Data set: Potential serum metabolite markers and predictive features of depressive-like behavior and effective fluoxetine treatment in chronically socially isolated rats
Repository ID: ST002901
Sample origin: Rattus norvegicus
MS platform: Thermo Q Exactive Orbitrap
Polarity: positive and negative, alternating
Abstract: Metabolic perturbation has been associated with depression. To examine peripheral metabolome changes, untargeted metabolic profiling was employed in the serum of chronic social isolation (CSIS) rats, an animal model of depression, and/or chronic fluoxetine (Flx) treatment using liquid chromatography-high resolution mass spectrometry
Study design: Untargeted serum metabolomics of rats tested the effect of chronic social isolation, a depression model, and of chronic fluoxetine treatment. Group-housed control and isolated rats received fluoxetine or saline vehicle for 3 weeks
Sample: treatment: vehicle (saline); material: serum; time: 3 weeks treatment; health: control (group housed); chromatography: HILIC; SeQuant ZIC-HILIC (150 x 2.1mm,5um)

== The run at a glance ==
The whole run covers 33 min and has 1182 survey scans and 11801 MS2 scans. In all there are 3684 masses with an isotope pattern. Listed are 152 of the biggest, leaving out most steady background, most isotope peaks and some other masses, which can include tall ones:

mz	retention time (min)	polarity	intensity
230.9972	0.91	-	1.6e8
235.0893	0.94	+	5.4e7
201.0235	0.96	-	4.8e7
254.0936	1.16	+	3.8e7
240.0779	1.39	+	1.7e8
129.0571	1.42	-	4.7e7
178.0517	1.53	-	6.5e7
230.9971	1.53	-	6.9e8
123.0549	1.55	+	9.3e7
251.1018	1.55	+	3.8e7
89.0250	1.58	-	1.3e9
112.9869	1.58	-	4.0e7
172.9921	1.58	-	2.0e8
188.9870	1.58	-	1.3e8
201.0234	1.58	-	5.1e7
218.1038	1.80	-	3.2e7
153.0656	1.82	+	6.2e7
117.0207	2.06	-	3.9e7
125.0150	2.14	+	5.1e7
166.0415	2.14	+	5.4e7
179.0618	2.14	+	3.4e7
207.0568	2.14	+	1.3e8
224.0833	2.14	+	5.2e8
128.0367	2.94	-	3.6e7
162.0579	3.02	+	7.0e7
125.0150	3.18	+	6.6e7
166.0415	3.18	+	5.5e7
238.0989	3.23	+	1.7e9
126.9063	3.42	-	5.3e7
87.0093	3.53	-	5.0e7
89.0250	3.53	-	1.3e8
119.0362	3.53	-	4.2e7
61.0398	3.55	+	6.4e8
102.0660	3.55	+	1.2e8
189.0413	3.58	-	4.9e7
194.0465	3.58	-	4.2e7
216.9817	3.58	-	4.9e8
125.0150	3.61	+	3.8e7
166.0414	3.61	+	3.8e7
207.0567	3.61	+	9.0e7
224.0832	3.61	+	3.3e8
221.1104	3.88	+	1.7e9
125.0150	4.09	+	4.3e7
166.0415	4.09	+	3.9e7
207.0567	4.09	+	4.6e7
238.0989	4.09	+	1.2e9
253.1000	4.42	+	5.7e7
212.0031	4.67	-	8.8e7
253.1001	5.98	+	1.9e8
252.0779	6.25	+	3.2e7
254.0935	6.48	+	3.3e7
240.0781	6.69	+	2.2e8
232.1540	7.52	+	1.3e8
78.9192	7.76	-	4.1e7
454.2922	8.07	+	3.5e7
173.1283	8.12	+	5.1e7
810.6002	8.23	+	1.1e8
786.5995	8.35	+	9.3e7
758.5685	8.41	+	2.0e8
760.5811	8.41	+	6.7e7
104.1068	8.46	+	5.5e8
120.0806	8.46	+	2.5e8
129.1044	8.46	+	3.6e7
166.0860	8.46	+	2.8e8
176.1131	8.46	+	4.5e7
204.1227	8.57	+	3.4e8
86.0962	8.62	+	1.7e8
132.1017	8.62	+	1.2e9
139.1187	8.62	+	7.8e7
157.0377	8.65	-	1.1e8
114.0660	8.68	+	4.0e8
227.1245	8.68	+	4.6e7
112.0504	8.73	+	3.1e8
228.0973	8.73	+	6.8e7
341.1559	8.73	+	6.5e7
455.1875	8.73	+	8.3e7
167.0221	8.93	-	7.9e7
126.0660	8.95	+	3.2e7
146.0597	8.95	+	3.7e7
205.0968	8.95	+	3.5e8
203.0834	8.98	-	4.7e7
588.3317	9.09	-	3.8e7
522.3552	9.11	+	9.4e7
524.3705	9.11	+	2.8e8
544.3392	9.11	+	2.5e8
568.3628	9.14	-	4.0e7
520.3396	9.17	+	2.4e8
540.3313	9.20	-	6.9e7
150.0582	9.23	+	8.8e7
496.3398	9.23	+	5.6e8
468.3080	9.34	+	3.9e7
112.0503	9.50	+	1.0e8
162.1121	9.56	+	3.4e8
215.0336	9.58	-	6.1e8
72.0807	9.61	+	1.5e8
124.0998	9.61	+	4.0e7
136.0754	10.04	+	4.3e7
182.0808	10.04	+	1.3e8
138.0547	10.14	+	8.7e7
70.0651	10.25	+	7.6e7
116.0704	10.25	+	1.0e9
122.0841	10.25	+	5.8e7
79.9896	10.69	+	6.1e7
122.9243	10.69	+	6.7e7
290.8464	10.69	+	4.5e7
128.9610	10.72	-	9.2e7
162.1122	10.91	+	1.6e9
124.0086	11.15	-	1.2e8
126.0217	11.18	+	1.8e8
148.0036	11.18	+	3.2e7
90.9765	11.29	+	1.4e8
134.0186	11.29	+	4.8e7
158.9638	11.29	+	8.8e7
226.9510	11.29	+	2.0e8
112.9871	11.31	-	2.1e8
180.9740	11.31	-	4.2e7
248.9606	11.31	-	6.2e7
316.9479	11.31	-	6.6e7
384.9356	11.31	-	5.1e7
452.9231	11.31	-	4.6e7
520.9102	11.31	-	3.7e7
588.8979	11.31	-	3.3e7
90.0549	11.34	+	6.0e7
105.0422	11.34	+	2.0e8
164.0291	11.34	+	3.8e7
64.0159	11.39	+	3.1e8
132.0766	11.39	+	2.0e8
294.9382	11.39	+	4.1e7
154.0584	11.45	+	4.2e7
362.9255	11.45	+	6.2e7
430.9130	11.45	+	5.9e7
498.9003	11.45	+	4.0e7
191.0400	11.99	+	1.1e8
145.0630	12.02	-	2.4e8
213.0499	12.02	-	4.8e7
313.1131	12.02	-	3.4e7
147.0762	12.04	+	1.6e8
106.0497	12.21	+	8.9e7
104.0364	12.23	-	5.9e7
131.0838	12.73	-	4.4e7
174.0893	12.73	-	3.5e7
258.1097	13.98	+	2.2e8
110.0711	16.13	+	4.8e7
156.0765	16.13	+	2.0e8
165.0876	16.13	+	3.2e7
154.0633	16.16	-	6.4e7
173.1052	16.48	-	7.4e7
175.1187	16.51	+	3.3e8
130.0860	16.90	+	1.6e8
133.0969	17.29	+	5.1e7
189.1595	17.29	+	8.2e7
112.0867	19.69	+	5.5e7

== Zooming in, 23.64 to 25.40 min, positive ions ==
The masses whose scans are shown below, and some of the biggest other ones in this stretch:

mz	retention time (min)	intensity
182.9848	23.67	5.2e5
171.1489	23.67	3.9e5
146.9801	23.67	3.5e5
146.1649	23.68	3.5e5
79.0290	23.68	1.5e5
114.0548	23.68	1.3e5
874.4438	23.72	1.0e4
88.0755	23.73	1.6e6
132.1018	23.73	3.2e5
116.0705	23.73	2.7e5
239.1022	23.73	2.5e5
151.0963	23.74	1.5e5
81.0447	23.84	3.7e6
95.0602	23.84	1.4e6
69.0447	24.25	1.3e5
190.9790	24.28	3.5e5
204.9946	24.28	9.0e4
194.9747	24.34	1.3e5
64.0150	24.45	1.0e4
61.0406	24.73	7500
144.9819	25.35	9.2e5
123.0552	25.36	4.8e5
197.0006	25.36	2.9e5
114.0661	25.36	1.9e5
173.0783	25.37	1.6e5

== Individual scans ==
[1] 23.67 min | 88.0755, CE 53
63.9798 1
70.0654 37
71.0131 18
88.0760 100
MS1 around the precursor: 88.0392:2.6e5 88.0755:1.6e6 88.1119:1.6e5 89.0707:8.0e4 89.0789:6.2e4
Mass differences fit H2O to 70.0654. Ion C4H10NO+, likely [M+H]+ of C4H9NO; structure open. (p = 0.81).
Chance of each structure for C4H9NO [M+H]+:
- 2-(1-Aziridinyl)ethanol, OCCN1CC1 26%
- 2-aminobut-3-en-2-ol, C=CC(C)(N)O 5%
- (1-methylaziridin-2-yl)methanol, CN1CC1CO 4%
- other 65%

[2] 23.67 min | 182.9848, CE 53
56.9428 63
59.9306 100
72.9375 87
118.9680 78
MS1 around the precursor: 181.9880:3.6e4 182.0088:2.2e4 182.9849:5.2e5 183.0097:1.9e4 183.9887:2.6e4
Reads as inorganic or metal-containing ion. (p = 0.65)

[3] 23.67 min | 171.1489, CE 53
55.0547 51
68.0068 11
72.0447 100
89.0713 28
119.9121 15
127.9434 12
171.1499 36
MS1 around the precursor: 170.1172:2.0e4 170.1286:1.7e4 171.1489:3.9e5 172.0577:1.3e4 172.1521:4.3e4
Ion C9H19N2O+, likely [M+H]+ of C9H18N2O; structure open. (p = 0.97).
Chance of each structure for C9H18N2O [M+H]+:
- 3-Cyclohexyl-1,1-dimethylurea, CN(C)C(=O)NC1CCCCC1 33%
- N,N,4,4,6-pentamethyl-5,6-dihydro-1,3-oxazin-2-amine, CC1CC(C)(C)N=C(N(C)C)O1 5%
- other 62%

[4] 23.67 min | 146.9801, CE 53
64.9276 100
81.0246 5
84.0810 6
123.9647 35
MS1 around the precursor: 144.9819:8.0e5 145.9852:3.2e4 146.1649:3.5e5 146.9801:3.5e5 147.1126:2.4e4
Reads as inorganic or metal-containing ion. (p = 0.80)

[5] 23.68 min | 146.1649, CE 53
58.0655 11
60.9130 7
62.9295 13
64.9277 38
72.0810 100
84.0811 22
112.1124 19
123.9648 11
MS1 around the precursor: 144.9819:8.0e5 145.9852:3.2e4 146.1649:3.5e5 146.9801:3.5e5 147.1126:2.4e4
spermidine, C7H19N3, [M+H]+, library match (level 2). SMILES NCCCCNCCCN A positional isomer or stereoisomer could give the same spectrum.

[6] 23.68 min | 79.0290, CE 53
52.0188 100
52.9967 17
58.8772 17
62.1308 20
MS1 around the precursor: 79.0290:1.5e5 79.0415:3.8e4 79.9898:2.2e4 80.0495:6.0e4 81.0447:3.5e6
Mass differences fit HCN to 52.0188. Ion C4H3N2+, likely [M+H]+ of C4H2N2; structure open. This scan alone may not settle the call. (p = 0.78)

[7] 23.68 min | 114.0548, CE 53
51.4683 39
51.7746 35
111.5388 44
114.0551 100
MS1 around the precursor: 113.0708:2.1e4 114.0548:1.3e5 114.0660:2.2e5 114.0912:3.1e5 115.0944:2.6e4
Best ion formula, uncertain: C5H8NO2+. This ion alone may not settle the call. The spectrum may be mixed.

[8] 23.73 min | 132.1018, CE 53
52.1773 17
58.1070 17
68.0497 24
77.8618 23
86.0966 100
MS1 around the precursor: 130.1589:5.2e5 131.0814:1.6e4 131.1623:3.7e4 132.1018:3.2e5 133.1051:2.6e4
Mass differences fit CH2O2 to 86.0966. Ion C6H14NO2+, likely [M+H]+ of C6H13NO2; structure open. (p = 0.71). Likely class: Carboxylic acids and derivatives. This scan alone may not settle the call.
Chance of each structure for C6H13NO2 [M+H]+:
- Isoleucine, CCC(C)C(N)C(=O)O 37%
- Leucine, CC(C)CC(N)C(=O)O 12%
- Norleucine, CCCCC(N)C(=O)O 4%
- other 47%

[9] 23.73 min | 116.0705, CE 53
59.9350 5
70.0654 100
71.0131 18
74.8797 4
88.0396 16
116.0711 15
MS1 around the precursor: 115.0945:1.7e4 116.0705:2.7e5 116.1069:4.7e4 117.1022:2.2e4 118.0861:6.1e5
Mass differences fit C2H4 to 88.0396, C2H7N to 71.0131, CH2O2 to 70.0654. [M+H]+ of C5H9NO2; best candidate, uncertain: Proline, O=C(O)C1CCCN1. (p = 0.59).
Chance of each structure for C5H9NO2 [M+H]+:
- Proline, O=C(O)C1CCCN1 59%
- other 41%

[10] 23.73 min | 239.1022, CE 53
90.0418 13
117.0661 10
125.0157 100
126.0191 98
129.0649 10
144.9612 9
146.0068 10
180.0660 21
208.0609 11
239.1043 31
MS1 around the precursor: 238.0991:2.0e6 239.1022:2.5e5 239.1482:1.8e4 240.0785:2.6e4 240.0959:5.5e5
Mass differences fit CH5N to 208.0609. Composition C13H17ClNO+; not identified further. What was isolated is the M+1 isotope of that ion.

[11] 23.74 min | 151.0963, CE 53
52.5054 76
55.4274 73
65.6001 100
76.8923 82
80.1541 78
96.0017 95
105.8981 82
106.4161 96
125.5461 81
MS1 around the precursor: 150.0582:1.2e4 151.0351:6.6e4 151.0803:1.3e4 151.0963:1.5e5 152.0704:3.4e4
Ion C6H15O4+, likely [M+H]+ of C6H14O4; structure open. Some main peaks are unassigned, so the spectrum may be mixed.

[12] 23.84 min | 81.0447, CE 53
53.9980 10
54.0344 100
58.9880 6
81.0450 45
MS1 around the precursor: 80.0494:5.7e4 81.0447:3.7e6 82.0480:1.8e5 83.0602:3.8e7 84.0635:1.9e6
Composition C4H5N2+; not identified further. (p = 0.99).
Chance of each structure for C4H4N2 [M+H]+:
- Pyrimidine, c1cncnc1 7%
- Pyrazine, c1cnccn1 7%
- other 86%

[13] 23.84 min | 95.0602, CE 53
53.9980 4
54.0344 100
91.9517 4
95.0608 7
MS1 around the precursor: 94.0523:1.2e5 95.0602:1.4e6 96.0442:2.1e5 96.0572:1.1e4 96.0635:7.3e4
Composition C5H7N2+; not identified further. (p = 0.99)

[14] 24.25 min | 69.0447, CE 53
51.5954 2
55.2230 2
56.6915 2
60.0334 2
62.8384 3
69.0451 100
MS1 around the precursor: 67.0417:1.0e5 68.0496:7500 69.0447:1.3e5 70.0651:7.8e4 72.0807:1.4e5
Composition C3H5N2+; not identified further. Possibly formed in the source.

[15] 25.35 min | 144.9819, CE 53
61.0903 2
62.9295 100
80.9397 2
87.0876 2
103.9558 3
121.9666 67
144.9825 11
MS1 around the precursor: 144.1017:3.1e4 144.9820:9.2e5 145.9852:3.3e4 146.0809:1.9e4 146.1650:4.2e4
Reads as inorganic or metal-containing ion. (p = 0.80)

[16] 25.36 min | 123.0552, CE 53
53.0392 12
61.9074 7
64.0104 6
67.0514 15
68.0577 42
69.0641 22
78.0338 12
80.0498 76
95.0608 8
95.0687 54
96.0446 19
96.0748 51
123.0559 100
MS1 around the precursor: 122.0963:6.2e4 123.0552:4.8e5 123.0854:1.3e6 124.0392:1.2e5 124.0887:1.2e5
Mass differences fit HNCO to 80.0498. Best structure, with high confidence: Nicotinamide, NC(=O)c1cccnc1 (C6H6N2O, [M+H]+). The spectrum may be mixed.

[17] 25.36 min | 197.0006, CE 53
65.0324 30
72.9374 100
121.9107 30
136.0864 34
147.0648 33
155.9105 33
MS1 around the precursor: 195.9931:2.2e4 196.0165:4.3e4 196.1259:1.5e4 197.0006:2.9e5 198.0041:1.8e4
Reads as inorganic or metal-containing ion. This scan alone may not settle the call. (p = 0.78)

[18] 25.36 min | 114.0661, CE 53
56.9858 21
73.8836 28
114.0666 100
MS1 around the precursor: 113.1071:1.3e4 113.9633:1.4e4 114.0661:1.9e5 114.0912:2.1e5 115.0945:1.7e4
Composition C4H8N3O+; not identified further. This scan alone may not settle the call. The spectrum may be mixed.

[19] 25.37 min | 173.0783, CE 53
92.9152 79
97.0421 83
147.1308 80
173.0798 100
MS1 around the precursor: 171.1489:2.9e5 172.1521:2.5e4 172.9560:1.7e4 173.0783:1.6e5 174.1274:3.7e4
Best ion formula, uncertain: C6H14NaO4+. This ion alone may not settle the call. Some main peaks are unassigned, so the spectrum may be mixed.

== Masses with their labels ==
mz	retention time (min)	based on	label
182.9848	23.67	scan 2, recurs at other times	probably an inorganic or metal-containing ion (perhaps background, or a peak's tail)
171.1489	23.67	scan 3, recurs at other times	probably C9H18N2O [M+H]+ (perhaps background, or a peak's tail)
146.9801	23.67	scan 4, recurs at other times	probably an inorganic or metal-containing ion (perhaps background, or a peak's tail)
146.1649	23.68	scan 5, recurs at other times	putatively spermidine, C7H19N3 [M+H]+ (perhaps background, or a peak's tail)
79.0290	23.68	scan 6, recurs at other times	probably C4H2N2 [M+H]+ (perhaps background, or a peak's tail)
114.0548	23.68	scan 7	tentatively C5H8NO2+ (the spectrum may be mixed)
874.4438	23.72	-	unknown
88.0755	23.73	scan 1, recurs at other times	probably C4H9NO [M+H]+ (perhaps background, or a peak's tail)
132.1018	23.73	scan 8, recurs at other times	probably C6H13NO2 [M+H]+ (perhaps background, or a peak's tail)
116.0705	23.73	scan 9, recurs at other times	tentatively Proline, C5H9NO2 [M+H]+ (perhaps background, or a peak's tail)
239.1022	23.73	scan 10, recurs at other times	perhaps an isotope peak of C13H17ClNO+ (perhaps background, or a peak's tail)
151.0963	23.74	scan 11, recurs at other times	probably C6H14O4 [M+H]+ (the spectrum may be mixed) (perhaps background, or a peak's tail)
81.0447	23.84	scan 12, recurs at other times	C4H5N2+ (perhaps background, or a peak's tail)
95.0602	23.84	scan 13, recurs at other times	C5H7N2+ (perhaps background, or a peak's tail)
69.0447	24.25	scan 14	probably C3H5N2+
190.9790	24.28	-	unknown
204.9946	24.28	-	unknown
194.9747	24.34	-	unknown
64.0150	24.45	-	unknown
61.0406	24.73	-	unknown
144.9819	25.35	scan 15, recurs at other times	probably an inorganic or metal-containing ion (perhaps background, or a peak's tail)
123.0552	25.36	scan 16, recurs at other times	likely Nicotinamide, C6H6N2O [M+H]+ (the spectrum may be mixed) (perhaps background, or a peak's tail)
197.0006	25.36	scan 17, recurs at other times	probably an inorganic or metal-containing ion (perhaps background, or a peak's tail)
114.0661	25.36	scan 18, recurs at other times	probably C4H8N3O+ (the spectrum may be mixed) (perhaps background, or a peak's tail)
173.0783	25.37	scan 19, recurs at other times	tentatively C6H14NaO4+ (the spectrum may be mixed) (perhaps background, or a peak's tail)